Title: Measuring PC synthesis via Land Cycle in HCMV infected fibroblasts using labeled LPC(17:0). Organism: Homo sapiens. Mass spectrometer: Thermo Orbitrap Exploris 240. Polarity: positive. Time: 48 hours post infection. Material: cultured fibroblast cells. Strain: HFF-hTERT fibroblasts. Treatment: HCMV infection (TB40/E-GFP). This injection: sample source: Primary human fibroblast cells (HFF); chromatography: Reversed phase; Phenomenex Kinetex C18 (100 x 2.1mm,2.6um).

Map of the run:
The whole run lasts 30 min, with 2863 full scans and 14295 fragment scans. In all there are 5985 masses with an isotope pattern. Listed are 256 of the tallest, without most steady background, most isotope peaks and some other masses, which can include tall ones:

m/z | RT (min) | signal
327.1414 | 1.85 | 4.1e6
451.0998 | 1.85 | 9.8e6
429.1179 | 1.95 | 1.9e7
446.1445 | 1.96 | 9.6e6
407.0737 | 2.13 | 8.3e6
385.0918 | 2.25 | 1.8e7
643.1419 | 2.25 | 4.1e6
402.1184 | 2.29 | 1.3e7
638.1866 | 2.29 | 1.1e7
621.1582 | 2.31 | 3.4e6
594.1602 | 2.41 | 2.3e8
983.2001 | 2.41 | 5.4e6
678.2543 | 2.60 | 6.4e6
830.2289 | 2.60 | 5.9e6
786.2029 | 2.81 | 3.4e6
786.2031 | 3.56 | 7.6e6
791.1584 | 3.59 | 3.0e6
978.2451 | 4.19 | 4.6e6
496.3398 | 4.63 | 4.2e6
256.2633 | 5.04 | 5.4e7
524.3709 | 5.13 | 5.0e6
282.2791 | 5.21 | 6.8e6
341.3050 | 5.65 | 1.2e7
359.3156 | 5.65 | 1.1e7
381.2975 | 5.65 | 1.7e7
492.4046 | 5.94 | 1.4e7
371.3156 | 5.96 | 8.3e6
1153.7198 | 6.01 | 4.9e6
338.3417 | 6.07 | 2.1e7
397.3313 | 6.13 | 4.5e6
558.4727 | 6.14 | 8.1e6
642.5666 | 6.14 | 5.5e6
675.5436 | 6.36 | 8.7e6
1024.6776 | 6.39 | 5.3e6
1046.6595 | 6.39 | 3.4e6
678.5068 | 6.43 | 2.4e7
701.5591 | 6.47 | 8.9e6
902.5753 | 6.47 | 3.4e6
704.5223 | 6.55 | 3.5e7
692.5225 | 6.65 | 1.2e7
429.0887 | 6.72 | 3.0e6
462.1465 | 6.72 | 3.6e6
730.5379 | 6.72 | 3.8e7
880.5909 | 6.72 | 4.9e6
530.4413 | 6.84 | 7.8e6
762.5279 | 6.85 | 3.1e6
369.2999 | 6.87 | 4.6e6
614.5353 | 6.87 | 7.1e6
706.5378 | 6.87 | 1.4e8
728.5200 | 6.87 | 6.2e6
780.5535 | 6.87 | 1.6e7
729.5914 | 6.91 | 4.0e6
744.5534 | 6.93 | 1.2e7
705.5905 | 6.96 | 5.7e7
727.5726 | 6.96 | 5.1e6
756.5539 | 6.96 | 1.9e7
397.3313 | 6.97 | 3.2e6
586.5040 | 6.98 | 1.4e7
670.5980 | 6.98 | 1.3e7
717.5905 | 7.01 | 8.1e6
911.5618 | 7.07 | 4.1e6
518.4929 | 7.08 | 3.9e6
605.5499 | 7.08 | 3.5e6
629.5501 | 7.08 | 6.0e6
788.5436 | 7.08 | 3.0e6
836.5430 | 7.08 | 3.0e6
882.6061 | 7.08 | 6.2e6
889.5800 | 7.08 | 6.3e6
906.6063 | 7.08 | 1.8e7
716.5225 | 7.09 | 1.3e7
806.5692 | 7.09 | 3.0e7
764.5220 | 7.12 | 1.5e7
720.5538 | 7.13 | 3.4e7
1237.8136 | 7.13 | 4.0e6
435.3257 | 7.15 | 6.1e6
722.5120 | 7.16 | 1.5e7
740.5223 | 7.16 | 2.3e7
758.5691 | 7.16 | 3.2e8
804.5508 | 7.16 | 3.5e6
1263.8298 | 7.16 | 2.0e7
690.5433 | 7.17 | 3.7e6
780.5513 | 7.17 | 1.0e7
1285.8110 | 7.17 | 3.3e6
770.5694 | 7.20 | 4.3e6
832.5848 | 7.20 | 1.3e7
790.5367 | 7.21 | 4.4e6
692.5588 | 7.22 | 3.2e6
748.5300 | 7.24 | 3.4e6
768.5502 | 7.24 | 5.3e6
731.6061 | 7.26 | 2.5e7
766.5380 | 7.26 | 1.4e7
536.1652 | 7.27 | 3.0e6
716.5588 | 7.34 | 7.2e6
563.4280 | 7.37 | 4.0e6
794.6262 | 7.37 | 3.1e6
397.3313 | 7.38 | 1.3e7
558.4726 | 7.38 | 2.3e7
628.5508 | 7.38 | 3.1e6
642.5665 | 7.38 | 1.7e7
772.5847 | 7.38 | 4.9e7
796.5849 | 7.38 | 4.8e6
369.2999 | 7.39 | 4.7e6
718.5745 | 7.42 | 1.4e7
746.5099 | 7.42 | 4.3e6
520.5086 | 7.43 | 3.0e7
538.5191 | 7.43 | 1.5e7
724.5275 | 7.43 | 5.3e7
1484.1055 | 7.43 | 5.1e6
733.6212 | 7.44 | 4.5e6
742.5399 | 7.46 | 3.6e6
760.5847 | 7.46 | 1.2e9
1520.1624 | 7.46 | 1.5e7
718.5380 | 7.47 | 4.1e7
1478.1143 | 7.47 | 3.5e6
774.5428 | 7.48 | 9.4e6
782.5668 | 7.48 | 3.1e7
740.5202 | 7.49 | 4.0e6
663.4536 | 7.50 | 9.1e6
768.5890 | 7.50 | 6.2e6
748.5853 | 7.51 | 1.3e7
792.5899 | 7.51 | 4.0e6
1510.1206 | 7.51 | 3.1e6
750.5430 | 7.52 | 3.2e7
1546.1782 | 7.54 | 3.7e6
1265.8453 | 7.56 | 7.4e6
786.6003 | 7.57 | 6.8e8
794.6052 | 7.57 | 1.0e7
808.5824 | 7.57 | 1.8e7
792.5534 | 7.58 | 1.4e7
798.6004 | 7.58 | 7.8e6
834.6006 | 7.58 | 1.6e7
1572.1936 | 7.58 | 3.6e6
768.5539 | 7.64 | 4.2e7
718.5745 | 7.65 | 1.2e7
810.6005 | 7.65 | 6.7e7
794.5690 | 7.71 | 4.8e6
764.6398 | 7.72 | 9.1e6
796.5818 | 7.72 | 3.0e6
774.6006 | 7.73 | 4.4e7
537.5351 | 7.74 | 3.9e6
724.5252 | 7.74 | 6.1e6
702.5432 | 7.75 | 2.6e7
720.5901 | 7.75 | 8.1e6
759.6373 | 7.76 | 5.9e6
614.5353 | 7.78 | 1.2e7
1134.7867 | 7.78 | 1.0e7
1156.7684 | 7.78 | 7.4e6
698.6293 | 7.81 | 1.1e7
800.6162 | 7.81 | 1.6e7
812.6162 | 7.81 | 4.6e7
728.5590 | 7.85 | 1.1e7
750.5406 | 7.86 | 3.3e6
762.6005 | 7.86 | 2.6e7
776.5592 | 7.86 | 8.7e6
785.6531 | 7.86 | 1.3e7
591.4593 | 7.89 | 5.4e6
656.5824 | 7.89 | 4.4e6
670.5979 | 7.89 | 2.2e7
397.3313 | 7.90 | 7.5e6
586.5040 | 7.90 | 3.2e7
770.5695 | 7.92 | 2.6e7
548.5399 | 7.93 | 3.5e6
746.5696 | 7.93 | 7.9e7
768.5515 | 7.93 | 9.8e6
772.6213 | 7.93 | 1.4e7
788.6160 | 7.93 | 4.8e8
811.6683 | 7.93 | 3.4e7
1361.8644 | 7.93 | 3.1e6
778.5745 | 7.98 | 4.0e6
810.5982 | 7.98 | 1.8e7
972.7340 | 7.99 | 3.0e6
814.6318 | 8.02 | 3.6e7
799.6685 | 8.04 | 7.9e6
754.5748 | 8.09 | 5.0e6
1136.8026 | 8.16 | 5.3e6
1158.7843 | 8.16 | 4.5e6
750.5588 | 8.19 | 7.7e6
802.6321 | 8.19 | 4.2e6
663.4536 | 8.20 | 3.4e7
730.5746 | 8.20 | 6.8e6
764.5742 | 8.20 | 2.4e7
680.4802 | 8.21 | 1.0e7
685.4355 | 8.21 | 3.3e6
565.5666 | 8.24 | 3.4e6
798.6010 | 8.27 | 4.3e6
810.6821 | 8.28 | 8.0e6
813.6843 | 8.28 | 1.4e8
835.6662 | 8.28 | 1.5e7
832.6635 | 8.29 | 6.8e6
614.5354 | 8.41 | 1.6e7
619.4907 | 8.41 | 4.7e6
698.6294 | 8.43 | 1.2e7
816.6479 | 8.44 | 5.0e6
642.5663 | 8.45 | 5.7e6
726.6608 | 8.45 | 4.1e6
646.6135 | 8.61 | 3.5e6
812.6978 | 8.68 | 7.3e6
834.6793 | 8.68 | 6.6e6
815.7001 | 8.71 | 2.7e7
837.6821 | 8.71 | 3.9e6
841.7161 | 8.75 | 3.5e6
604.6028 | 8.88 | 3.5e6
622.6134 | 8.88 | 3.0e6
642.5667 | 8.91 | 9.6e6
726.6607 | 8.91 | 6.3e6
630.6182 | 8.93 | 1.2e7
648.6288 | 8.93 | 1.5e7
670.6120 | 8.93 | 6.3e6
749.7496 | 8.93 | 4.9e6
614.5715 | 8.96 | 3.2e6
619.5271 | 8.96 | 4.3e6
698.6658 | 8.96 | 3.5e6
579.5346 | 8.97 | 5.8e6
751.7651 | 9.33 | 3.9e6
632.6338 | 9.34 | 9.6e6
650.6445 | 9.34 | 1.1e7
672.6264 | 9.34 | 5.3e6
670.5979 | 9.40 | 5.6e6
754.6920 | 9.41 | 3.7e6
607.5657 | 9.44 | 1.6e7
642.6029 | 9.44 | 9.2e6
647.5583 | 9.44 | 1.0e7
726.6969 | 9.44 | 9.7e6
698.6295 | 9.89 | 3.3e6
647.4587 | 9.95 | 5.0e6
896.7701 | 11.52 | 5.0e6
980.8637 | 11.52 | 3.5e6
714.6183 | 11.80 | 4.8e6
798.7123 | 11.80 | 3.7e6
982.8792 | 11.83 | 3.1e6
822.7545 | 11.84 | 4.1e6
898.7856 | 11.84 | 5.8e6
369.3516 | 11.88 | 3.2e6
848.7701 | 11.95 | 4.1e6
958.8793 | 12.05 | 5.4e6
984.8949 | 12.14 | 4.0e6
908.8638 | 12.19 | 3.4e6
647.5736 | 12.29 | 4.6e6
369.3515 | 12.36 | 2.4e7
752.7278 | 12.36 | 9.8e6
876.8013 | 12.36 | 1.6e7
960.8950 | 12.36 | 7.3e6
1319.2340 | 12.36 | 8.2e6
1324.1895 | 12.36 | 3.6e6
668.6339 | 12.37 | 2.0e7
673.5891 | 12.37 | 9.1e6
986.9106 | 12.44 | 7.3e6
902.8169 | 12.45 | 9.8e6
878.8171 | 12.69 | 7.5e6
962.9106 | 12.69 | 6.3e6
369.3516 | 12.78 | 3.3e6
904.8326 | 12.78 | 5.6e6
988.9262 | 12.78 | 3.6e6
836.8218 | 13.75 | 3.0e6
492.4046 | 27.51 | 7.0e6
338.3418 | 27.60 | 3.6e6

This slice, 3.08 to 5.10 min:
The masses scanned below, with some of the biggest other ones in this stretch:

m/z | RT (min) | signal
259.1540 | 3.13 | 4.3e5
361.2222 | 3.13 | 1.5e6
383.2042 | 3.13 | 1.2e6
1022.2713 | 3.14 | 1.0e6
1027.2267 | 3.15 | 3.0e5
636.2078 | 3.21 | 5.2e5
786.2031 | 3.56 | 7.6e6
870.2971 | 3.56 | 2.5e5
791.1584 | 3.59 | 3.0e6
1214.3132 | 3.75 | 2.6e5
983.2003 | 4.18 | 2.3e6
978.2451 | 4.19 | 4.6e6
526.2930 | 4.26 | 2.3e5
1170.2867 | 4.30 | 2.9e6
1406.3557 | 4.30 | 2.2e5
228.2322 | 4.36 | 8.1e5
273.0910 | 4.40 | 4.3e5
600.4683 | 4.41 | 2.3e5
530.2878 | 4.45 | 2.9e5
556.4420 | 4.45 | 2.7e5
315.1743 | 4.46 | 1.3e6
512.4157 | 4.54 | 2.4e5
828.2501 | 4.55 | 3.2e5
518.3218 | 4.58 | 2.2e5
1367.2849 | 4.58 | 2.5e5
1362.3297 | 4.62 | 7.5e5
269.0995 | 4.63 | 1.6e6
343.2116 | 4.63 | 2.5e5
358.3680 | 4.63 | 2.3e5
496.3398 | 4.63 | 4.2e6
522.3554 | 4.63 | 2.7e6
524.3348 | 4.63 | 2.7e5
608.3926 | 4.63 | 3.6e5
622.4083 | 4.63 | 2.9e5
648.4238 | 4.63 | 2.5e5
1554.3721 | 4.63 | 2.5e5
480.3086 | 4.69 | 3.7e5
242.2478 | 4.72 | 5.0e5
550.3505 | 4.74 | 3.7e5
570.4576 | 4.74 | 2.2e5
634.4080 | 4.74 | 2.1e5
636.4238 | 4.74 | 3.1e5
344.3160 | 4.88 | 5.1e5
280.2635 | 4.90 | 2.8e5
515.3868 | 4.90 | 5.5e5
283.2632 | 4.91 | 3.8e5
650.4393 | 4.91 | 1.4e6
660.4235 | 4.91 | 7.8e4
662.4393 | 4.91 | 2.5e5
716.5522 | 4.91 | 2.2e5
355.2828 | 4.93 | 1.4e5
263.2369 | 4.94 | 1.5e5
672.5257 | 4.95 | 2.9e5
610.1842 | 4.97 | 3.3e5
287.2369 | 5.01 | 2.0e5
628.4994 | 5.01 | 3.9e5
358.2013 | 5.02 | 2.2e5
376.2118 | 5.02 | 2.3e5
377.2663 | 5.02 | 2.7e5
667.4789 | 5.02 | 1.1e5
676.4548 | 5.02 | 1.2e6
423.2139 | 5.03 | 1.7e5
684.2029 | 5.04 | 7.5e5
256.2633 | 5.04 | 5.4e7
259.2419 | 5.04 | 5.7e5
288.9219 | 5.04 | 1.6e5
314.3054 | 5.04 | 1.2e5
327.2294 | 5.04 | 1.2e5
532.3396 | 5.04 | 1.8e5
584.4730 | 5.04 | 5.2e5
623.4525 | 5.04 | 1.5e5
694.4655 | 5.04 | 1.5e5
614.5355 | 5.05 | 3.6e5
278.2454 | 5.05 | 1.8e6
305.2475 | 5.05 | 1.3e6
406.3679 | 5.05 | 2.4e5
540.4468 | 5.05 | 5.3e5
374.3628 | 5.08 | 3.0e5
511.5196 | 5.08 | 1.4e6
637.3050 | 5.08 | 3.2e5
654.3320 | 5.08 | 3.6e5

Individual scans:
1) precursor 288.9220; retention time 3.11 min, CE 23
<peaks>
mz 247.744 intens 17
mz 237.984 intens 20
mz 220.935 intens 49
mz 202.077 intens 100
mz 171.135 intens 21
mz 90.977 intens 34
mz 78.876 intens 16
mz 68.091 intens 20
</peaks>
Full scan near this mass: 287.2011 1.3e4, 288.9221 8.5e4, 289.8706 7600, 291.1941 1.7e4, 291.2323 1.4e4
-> Likely inorganic or metal-containing ion. This scan alone may not settle the call. (p = 0.78)

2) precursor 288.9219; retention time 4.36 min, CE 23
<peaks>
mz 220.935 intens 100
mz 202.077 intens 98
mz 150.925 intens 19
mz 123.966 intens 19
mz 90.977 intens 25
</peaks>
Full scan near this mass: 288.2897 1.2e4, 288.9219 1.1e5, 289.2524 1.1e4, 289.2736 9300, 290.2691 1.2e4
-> Likely inorganic or metal-containing ion. (p = 0.65)

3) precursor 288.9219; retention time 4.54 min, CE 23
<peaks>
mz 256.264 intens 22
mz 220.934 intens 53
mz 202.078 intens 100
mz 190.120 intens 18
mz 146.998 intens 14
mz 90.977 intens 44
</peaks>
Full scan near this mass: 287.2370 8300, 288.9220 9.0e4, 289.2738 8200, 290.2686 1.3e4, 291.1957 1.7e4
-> Likely inorganic or metal-containing ion. This scan alone may not settle the call. (p = 0.78)

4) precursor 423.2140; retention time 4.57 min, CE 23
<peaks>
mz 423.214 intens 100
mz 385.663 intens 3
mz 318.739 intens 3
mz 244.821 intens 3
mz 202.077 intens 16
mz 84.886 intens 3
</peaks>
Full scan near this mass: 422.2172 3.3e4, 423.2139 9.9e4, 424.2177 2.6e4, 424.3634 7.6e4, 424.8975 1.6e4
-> Ion formula probably C24H32NaO5+. Another ion of the same compound would help confirm this. (p = 0.82).
Peak assignments:
  202.077: C16H10+•
  423.214: C24H32NaO5+ precursor

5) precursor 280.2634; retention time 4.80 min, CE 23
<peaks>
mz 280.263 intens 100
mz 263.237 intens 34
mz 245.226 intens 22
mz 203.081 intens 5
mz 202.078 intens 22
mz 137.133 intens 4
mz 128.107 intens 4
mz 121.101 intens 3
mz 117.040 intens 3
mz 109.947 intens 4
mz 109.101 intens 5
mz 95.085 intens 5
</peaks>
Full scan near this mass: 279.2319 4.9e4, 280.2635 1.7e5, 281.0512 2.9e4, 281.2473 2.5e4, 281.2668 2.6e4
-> The ion is C18H34NO+. (p = 1.00). Likely class: Fatty Acyls. May be an in-source fragment.
Peak assignments:
  95.085: C7H11+
  109.101: C8H13+
  121.101: C9H13+
  128.107: C7H14NO+
  137.133: C10H17+
  245.226: C18H29+ (H2O + NH3 lost)
  263.237: C18H31O+ (NH3 lost)
  280.263: C18H34NO+ precursor

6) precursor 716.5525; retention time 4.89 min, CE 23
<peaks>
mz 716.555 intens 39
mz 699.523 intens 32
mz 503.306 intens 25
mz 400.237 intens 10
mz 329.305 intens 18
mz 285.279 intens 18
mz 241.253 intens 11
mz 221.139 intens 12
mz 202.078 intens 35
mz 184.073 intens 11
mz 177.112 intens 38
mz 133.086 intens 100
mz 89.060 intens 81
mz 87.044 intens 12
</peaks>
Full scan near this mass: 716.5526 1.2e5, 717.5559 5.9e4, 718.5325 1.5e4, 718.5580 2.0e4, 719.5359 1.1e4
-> [M+NH4]+ of C36H74O12; a weak lead is CCCCCCCCCCCCCCOCCOCCOCCOCCOCCOCCOCCOCCOCCOCCOCCO or something close to it. (p = 0.50). Likely class: Organooxygen compounds.
Peak assignments:
  87.044: C4H7O2+
  89.060: C4H9O2+
  133.086: C6H13O3+
  177.112: C8H17O4+
  202.078: C16H10+•
  241.253: C16H33O+
  285.279: C18H37O2+
  329.305: C20H41O3+
  503.306: C22H47O12+
  699.523: C36H75O12+ (NH3 lost)
  716.555: C36H78NO12+ precursor
Possible structures for C36H74O12 [M+NH4]+ (probability):
  CCCCCCCCCCCCCCOCCOCCOCCOCCOCCOCCOCCOCCOCCOCCOCCO (0.41)
  other (0.59)

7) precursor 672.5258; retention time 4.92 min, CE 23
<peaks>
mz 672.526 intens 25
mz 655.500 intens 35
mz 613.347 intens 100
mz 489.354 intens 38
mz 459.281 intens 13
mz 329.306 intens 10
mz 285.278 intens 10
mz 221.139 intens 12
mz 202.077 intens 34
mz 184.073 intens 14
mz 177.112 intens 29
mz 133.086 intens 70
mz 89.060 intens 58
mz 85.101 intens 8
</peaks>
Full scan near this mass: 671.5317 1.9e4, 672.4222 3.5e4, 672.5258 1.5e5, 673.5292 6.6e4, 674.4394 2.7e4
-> Ion C34H74NO11+, likely [M+NH4]+ of C34H70O11; structure open. (p = 0.83). Likely class: Organooxygen compounds.
Peak assignments:
  85.101: C6H13+
  89.060: C4H9O2+
  133.086: C6H13O3+
  177.112: C8H17O4+
  221.139: C10H21O5+
  285.278: C18H37O2+
  655.500: C34H71O11+ (NH3 lost)
  672.526: C34H74NO11+ precursor
Possible structures for C34H70O11 [M+NH4]+ (probability):
  CCCCCCCCCCCCCCOCCOCCOCCOCCOCCOCCOCCOCCOCCOCCO (0.44)
  other (0.56)

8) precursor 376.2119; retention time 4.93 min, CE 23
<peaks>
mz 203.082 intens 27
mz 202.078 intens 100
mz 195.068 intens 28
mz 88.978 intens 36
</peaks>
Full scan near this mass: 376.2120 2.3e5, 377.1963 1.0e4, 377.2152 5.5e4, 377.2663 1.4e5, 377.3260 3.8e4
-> Ion formula probably C21H30NO5+. This scan alone may not settle the call. (p = 0.80).
Peak assignments:
  195.068: C13H9NO+•
  202.078: C16H10+•

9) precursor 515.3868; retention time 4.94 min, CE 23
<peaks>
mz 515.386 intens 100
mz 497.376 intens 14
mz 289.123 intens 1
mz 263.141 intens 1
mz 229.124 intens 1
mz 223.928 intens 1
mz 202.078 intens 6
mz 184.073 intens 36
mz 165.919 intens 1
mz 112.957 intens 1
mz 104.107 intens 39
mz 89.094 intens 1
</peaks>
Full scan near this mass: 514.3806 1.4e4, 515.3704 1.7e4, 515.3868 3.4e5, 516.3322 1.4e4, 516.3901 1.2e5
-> Neutral losses: H2O to 497.376. No formula scored well. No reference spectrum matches.

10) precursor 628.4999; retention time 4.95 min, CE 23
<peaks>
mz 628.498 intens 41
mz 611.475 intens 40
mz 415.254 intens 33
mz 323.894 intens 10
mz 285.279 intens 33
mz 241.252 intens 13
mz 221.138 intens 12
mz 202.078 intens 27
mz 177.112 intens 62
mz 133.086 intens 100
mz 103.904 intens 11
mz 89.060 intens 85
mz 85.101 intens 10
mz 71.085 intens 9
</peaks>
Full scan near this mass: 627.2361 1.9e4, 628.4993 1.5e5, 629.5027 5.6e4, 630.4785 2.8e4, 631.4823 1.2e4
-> Ion C32H70NO10+, likely [M+NH4]+ of C32H66O10; structure open. (p = 0.90). Likely class: Organooxygen compounds.
Peak assignments:
  71.085: C5H11+
  85.101: C6H13+
  89.060: C4H9O2+
  133.086: C6H13O3+
  177.112: C8H17O4+
  221.138: C10H21O5+
  241.252: C16H33O+
  285.279: C18H37O2+
  415.254: C18H39O10+
  628.498: C32H70NO10+ precursor
Possible structures for C32H66O10 [M+NH4]+ (probability):
  CCCCCCCCCCCCCCOCCOCCOCCOCCOCCOCCOCCOCCOCCO (0.50)
  other (0.50)

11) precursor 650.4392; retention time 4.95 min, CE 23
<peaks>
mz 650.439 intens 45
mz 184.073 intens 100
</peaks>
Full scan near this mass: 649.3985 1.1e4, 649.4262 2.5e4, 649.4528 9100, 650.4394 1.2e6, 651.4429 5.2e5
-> Likely the lipid PC 25:1;O (C33H64NO9P, [M+H]+). (p = 0.72).
Peak assignments:
  184.073: C5H15NO4P+
  650.439: C33H65NO9P+ precursor

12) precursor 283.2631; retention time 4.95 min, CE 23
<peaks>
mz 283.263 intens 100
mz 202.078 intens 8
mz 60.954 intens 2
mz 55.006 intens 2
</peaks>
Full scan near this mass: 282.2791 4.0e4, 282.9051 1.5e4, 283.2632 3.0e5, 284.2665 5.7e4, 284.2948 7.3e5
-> Ion formula probably C18H35O2+.

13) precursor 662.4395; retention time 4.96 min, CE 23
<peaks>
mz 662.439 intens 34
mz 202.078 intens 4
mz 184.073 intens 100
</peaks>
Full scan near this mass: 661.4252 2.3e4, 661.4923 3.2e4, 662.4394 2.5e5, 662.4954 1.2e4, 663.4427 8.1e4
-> Ion formula probably C34H65NO9P+. (p = 0.63).
Peak assignments:
  184.073: C5H15NO4P+
  662.439: C34H65NO9P+ precursor

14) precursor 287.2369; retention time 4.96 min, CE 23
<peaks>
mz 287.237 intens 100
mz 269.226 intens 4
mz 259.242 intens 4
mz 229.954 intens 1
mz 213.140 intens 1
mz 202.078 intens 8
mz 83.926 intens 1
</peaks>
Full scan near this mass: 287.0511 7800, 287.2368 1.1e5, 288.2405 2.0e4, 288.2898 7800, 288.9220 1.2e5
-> Ion C20H31O+, likely [M+H]+ of C20H30O; structure open.

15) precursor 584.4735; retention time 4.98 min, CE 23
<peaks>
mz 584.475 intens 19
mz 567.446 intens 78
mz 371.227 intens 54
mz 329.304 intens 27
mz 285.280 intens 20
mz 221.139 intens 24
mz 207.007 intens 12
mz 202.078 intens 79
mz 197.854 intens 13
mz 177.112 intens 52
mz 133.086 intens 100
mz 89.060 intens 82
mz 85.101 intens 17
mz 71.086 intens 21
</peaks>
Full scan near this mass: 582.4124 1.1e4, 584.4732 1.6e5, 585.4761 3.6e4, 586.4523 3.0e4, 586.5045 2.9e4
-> [M+NH4]+ of C30H62O9; a weak lead is CCCCCCCCCCCCCCOCCOCCOCCOCCOCCOCCOCCOCCO or something close to it. (p = 0.67). Likely class: Organooxygen compounds.
Peak assignments:
  71.086: C5H11+
  85.101: C6H13+
  89.060: C4H9O2+
  133.086: C6H13O3+
  177.112: C8H17O4+
  221.139: C10H21O5+
  285.280: C18H37O2+
  371.227: C16H35O9+
  567.446: C30H63O9+ (NH3 lost)
  584.475: C30H66NO9+ precursor

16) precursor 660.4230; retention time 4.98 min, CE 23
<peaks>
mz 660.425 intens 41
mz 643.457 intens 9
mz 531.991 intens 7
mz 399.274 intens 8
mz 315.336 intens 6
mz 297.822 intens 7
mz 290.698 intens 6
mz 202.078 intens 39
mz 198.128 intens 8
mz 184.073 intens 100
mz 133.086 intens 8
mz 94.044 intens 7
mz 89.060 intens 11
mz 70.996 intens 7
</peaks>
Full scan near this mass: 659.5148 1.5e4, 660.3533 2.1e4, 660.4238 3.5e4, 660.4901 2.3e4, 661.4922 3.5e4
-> Tentatively the lipid PS O-28:3 (C34H62NO9P, [M+H]+). This scan alone may not settle the call. (p = 0.69) The spectrum may be mixed.
Peak assignments:
  184.073: C5H15NO4P+
  198.128: C14H16N+
  399.274: C22H39O6+
  660.425: C34H63NO9P+ precursor

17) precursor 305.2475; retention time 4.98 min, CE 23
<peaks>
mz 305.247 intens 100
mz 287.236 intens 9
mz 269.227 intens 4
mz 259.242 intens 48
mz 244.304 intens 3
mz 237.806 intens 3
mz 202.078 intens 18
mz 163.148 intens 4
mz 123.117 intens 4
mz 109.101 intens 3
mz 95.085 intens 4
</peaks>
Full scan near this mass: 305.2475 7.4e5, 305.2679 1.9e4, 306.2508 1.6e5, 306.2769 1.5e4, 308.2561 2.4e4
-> Ion C20H33O2+, likely [M+H]+ of C20H32O2; structure open. (p = 0.97).
Peak assignments:
  95.085: C7H11+
  109.101: C8H13+
  123.117: C9H15+
  163.148: C12H19+
  259.242: C19H31+ (CH2O2 lost)
  269.227: C20H29+ (2 H2O lost)
  287.236: C20H31O+ (H2O lost)
  305.247: C20H33O2+ precursor
Possible structures for C20H32O2 [M+H]+ (probability):
  8-Abietenic acid, CC(C)C1CCC2=C(CCC3C(C)(C(=O)O)CCCC23C)C1 (0.21)
  Dihydroisopimaric acid, CCC1(C)CCC2C(=CCC3C(C)(C(=O)O)CCCC23C)C1 (0.09)
  other (0.70)

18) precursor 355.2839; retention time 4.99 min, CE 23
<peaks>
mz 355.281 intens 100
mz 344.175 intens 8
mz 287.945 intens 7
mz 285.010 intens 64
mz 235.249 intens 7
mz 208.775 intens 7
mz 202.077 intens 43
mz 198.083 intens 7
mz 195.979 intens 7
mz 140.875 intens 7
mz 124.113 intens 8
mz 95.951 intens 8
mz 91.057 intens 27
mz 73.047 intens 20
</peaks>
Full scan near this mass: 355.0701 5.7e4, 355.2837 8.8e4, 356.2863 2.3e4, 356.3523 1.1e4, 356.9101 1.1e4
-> Likely siloxane background ion. (p = 0.95)

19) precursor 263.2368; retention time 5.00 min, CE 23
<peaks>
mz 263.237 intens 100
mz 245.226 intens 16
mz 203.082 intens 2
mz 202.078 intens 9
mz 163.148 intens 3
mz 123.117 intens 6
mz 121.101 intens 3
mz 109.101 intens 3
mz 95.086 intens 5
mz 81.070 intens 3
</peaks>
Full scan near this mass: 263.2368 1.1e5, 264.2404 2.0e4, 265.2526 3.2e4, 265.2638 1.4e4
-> Appears at about the same time as scan 5, which has this ion among its fragments, so it may be a piece broken off in the ion source. From this scan alone: Ion C18H31O+, likely [M+H]+ of C18H30O; structure open. (p = 0.82).
Peak assignments:
  81.070: C6H9+
  95.086: C7H11+
  109.101: C8H13+
  121.101: C9H13+
  123.117: C9H15+
  163.148: C12H19+
  245.226: C18H29+ (H2O lost)
  263.237: C18H31O+ precursor

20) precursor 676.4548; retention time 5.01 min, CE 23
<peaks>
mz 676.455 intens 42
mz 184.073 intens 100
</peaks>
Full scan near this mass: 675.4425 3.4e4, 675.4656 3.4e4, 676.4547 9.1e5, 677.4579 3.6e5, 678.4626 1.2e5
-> Tentatively the lipid PS O-29:2 (C35H66NO9P, [M+H]+). (p = 0.54).
Peak assignments:
  184.073: C5H15NO4P+
  676.455: C35H67NO9P+ precursor

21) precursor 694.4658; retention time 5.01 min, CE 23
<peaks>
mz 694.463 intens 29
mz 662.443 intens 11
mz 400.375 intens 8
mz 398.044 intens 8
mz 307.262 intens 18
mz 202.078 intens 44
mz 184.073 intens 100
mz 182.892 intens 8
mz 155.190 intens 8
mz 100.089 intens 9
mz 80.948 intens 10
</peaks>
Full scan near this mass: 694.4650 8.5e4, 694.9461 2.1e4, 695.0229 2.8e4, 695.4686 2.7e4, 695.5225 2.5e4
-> Ion formula probably C35H69NO10P+. (p = 0.53).
Peak assignments:
  184.073: C5H15NO4P+
  307.262: C20H35O2+
  694.463: C35H69NO10P+ precursor

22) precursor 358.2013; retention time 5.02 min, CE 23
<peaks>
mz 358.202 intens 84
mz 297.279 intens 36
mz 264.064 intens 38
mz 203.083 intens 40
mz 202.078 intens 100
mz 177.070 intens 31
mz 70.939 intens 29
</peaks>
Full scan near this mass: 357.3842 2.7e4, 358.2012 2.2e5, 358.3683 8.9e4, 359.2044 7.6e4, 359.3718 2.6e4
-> Ion formula probably C21H28NO4+. This scan alone may not settle the call.

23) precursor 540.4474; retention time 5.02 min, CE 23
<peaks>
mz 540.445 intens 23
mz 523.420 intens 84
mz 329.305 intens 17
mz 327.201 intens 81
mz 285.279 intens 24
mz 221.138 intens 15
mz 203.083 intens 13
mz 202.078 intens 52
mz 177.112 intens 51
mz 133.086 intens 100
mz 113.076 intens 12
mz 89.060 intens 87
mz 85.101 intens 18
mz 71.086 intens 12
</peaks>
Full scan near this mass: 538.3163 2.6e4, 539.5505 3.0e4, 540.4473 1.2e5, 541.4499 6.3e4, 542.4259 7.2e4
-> [M+NH4]+ of C28H58O8; a weak lead is CCCCCCCCCCCCCCOCCOCCOCCOCCOCCOCCOCCO or something close to it. (p = 0.51). Likely class: Organooxygen compounds.
Peak assignments:
  71.086: C5H11+
  85.101: C6H13+
  285.279: C18H37O2+
  327.201: C14H31O8+
  523.420: C28H59O8+ (NH3 lost)
  540.445: C28H62NO8+ precursor
Possible structures for C28H58O8 [M+NH4]+ (probability):
  CCCCCCCCCCCCCCOCCOCCOCCOCCOCCOCCOCCO (0.34)
  other (0.66)

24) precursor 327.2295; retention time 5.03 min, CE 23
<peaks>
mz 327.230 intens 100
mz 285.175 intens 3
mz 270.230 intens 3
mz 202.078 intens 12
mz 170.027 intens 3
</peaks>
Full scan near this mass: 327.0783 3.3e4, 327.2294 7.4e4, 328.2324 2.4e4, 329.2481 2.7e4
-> Comes out with scan 17, and together they fit one molecule, C20H32O2, as [M+H]+ there and [M+Na]+ here. That would make the ion C20H32NaO2+.

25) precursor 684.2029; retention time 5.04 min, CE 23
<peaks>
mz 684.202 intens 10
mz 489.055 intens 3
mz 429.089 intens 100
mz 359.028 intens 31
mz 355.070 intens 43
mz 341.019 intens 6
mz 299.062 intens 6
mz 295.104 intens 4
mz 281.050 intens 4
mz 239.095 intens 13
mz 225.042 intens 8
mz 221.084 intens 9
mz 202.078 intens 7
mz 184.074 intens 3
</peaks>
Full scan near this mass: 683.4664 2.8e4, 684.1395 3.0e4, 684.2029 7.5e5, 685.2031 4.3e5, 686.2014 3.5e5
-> Likely siloxane background ion. (p = 0.95)

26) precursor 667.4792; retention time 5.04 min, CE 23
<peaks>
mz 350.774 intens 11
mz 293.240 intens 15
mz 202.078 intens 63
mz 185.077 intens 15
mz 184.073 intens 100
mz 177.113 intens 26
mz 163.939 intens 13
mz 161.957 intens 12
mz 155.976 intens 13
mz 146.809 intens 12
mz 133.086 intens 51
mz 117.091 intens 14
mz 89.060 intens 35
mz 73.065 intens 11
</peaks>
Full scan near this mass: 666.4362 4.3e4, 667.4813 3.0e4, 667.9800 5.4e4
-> No formula scored well. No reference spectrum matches. The spectrum may be mixed.

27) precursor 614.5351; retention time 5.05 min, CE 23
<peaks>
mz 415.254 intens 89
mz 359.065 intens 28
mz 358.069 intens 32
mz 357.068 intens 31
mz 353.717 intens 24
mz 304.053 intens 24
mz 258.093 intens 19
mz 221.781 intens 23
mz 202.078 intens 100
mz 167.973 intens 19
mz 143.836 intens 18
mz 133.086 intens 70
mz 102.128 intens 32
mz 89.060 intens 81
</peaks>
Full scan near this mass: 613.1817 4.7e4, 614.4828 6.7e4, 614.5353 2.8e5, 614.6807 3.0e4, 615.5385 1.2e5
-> Ion formula probably C36H72NO6+. This scan alone may not settle the call.

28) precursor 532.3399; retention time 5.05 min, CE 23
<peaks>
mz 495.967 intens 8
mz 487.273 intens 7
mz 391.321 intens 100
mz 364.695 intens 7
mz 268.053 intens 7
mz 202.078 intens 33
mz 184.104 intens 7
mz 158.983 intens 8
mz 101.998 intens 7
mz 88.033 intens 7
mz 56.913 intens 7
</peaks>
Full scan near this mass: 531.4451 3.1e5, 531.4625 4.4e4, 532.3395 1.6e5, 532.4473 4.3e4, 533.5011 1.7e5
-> [M+H]+ of LPE 22:3, C27H50NO7P (rule-based lipid annotation). The chain is known only by its carbons and double bonds.
Peak assignments:
  158.983: C5H4O4P+
  391.321: C25H43O3+

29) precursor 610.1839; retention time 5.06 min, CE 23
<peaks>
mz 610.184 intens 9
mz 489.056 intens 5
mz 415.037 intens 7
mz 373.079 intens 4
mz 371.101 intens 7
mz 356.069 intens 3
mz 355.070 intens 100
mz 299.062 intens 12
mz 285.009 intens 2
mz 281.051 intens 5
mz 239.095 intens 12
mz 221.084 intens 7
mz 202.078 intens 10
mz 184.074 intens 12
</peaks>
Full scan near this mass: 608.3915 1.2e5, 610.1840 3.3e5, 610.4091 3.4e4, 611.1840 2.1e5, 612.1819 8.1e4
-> Likely siloxane background ion. (p = 0.95)

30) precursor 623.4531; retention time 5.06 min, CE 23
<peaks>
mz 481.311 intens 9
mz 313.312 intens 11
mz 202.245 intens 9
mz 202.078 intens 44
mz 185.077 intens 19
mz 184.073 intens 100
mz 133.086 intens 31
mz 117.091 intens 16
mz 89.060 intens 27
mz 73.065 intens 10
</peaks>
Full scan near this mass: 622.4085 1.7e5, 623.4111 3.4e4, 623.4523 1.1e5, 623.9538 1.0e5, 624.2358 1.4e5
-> No formula scored well. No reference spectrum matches. The spectrum may be mixed.

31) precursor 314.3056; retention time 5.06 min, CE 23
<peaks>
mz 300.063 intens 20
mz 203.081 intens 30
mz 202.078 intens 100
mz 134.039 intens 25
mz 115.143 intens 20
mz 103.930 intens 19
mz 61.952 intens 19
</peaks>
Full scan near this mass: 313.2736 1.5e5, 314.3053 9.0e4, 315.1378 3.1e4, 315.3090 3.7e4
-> Ion formula probably C19H40NO2+. This scan alone may not settle the call.

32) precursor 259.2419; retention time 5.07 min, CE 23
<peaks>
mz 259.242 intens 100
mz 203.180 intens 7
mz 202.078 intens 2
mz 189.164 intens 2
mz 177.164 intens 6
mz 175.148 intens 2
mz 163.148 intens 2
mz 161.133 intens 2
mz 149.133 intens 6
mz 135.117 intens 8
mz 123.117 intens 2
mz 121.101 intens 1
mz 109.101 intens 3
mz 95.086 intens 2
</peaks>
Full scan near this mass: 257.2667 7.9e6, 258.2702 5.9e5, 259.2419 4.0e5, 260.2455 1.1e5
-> Comes out with scan 17, which has this ion among its fragments, so it may be a piece broken off in the ion source. Without that clue: The ion is C19H31+. (p = 1.00).
Peak assignments:
  95.086: C7H11+
  109.101: C8H13+
  121.101: C9H13+
  123.117: C9H15+
  135.117: C10H15+
  149.133: C11H17+
  161.133: C12H17+ (C7H14 lost)
  163.148: C12H19+ (C7H12 lost)
  175.148: C13H19+ (C6H12 lost)
  177.164: C13H21+ (C6H10 lost)
  189.164: C14H21+ (C5H10 lost)
  203.180: C15H23+ (C4H8 lost)
  259.242: C19H31+ precursor

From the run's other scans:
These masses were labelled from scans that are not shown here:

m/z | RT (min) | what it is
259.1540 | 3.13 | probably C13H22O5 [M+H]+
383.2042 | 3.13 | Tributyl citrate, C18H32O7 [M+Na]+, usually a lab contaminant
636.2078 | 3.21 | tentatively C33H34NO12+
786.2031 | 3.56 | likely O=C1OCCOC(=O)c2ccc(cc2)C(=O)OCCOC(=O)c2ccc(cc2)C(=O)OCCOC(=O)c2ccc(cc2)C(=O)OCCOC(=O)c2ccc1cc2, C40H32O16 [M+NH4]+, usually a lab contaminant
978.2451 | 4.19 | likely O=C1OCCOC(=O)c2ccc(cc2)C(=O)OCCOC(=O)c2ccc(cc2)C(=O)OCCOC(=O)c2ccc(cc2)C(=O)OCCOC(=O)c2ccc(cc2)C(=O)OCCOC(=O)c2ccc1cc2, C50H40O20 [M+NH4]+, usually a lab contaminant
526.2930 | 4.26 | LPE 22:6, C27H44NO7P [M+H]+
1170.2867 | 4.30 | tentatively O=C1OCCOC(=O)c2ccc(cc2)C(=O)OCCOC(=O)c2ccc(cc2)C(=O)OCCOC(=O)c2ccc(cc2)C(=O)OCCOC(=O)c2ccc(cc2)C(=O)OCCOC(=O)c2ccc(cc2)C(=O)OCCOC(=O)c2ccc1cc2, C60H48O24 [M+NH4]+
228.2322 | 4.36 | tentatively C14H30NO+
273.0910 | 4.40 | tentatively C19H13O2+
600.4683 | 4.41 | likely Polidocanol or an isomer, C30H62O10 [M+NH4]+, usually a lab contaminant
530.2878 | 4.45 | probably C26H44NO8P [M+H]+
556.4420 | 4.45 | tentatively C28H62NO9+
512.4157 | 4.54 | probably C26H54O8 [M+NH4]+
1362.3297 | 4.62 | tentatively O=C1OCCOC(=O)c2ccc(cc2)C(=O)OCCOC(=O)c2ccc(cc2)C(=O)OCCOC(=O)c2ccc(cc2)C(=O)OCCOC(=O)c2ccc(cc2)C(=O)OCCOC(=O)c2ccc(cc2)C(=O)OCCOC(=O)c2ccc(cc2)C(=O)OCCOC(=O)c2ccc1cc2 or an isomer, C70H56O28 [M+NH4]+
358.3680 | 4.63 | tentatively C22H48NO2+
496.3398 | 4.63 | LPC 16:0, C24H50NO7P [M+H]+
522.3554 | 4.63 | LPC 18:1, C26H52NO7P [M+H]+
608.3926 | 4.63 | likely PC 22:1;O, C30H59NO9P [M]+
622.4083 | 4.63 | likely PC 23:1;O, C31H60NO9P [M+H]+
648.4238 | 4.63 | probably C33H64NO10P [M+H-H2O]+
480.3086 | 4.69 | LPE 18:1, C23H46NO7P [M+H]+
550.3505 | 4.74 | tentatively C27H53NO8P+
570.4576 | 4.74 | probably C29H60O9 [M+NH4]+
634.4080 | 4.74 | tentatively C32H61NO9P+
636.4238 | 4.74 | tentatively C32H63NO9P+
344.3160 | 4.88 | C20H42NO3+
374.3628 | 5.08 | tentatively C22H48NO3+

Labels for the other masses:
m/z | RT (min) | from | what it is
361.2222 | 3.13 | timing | probably [M+H]+ of the molecule that gives 383.2042 (Tributyl citrate), usually a lab contaminant
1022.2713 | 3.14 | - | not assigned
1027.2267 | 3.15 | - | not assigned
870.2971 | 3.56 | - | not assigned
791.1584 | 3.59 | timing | probably [M+Na]+ of the molecule that gives 786.2031 (C40H32O16), usually a lab contaminant
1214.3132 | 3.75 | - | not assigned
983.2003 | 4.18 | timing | probably [M+Na]+ of the molecule that gives 978.2451 (C50H40O20), usually a lab contaminant
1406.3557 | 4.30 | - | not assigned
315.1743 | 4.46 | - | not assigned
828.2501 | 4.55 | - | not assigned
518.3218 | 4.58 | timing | probably [M+Na]+ of the molecule that gives 496.3398 (LPC 16:0)
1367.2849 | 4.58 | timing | probably [M+Na]+ of the molecule that gives 1362.3297 (C70H56O28)
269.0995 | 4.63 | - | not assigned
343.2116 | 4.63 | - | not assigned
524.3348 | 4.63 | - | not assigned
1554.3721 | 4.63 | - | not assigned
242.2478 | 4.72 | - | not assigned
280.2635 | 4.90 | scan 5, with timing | probably [M+NH4]+ of the molecule that gives 263.2369 (C18H30O)
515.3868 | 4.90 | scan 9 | not assigned
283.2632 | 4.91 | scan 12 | tentatively C18H35O2+
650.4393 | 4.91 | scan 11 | likely PC 25:1;O, C33H64NO9P [M+H]+
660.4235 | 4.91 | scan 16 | tentatively PS O-28:3, C34H62NO9P [M+H]+ (the spectrum may be mixed)
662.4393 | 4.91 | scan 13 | tentatively C34H65NO9P+
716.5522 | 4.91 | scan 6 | tentatively CCCCCCCCCCCCCCOCCOCCOCCOCCOCCOCCOCCOCCOCCOCCOCCO or an isomer, C36H74O12 [M+NH4]+, usually a lab contaminant
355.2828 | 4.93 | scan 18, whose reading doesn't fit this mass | not assigned
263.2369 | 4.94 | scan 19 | probably C18H30O [M+H]+
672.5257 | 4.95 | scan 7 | probably C34H70O11 [M+NH4]+
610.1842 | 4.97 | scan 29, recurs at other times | probably a siloxane background ion (perhaps background, or a peak's tail)
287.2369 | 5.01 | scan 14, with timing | probably [M+H-H2O]+ of the molecule that gives 305.2475 (C20H32O2)
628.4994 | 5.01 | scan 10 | probably C32H66O10 [M+NH4]+
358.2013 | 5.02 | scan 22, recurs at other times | tentatively C21H28NO4+ (perhaps background, or a peak's tail)
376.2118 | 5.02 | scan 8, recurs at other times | tentatively C21H30NO5+ (perhaps background, or a peak's tail)
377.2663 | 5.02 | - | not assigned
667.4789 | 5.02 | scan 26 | not assigned
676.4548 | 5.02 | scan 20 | tentatively PS O-29:2, C35H66NO9P [M+H]+
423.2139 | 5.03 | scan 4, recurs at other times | tentatively C24H32NaO5+ (perhaps background, or a peak's tail)
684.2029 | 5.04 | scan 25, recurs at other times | probably a siloxane background ion (perhaps background, or a peak's tail)
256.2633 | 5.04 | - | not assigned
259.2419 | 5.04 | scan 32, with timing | C19H31+, probably an in-source fragment of the molecule that gives 305.2475 (C20H32O2)
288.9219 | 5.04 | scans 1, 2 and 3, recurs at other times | probably an inorganic or metal-containing ion (perhaps background, or a peak's tail)
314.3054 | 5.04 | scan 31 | tentatively C19H40NO2+
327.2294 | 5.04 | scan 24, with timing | probably [M+Na]+ of the molecule that gives 305.2475 (C20H32O2)
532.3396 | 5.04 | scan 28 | LPE 22:3, C27H50NO7P [M+H]+
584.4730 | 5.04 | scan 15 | tentatively CCCCCCCCCCCCCCOCCOCCOCCOCCOCCOCCOCCOCCO or an isomer, C30H62O9 [M+NH4]+, usually a lab contaminant
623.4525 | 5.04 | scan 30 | not assigned
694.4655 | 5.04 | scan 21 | tentatively C35H69NO10P+
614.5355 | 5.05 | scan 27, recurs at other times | tentatively C36H72NO6+ (perhaps background, or a peak's tail)
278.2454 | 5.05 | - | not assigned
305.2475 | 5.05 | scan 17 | probably C20H32O2 [M+H]+
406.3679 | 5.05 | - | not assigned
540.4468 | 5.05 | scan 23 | tentatively CCCCCCCCCCCCCCOCCOCCOCCOCCOCCOCCOCCO or an isomer, C28H58O8 [M+NH4]+, usually a lab contaminant
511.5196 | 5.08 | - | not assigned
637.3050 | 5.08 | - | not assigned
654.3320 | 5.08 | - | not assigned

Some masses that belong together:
- At 3.13 min, 2 masses probably come from one molecule, Tributyl citrate (C18H32O7), usually a lab contaminant: 383.2042 [M+Na]+ and 361.2222 [M+H]+.
- At 3.56 min, 2 masses probably come from one molecule, likely O=C1OCCOC(=O)c2ccc(cc2)C(=O)OCCOC(=O)c2ccc(cc2)C(=O)OCCOC(=O)c2ccc(cc2)C(=O)OCCOC(=O)c2ccc1cc2 (C40H32O16), usually a lab contaminant: 786.2031 [M+NH4]+ and 791.1584 [M+Na]+.
- At 4.19 min, 2 masses probably come from one molecule, likely O=C1OCCOC(=O)c2ccc(cc2)C(=O)OCCOC(=O)c2ccc(cc2)C(=O)OCCOC(=O)c2ccc(cc2)C(=O)OCCOC(=O)c2ccc(cc2)C(=O)OCCOC(=O)c2ccc1cc2 (C50H40O20), usually a lab contaminant: 978.2451 [M+NH4]+ and 983.2003 [M+Na]+.
- At 4.62 min, 2 masses probably come from one molecule, tentatively O=C1OCCOC(=O)c2ccc(cc2)C(=O)OCCOC(=O)c2ccc(cc2)C(=O)OCCOC(=O)c2ccc(cc2)C(=O)OCCOC(=O)c2ccc(cc2)C(=O)OCCOC(=O)c2ccc(cc2)C(=O)OCCOC(=O)c2ccc(cc2)C(=O)OCCOC(=O)c2ccc1cc2 or an isomer (C70H56O28): 1362.3297 [M+NH4]+ and 1367.2849 [M+Na]+.
- At 4.63 min, 2 masses probably come from one molecule, LPC 16:0 (C24H50NO7P): 496.3398 [M+H]+ and 518.3218 [M+Na]+.
- At 4.94 min, 2 masses probably come from one molecule, C18H30O: 263.2369 [M+H]+ and 280.2635 [M+NH4]+.
- At 5.05 min, 4 masses probably come from one molecule, C20H32O2: 305.2475 [M+H]+, 327.2294 [M+Na]+, 287.2369 [M+H-H2O]+ and 259.2419 fragment.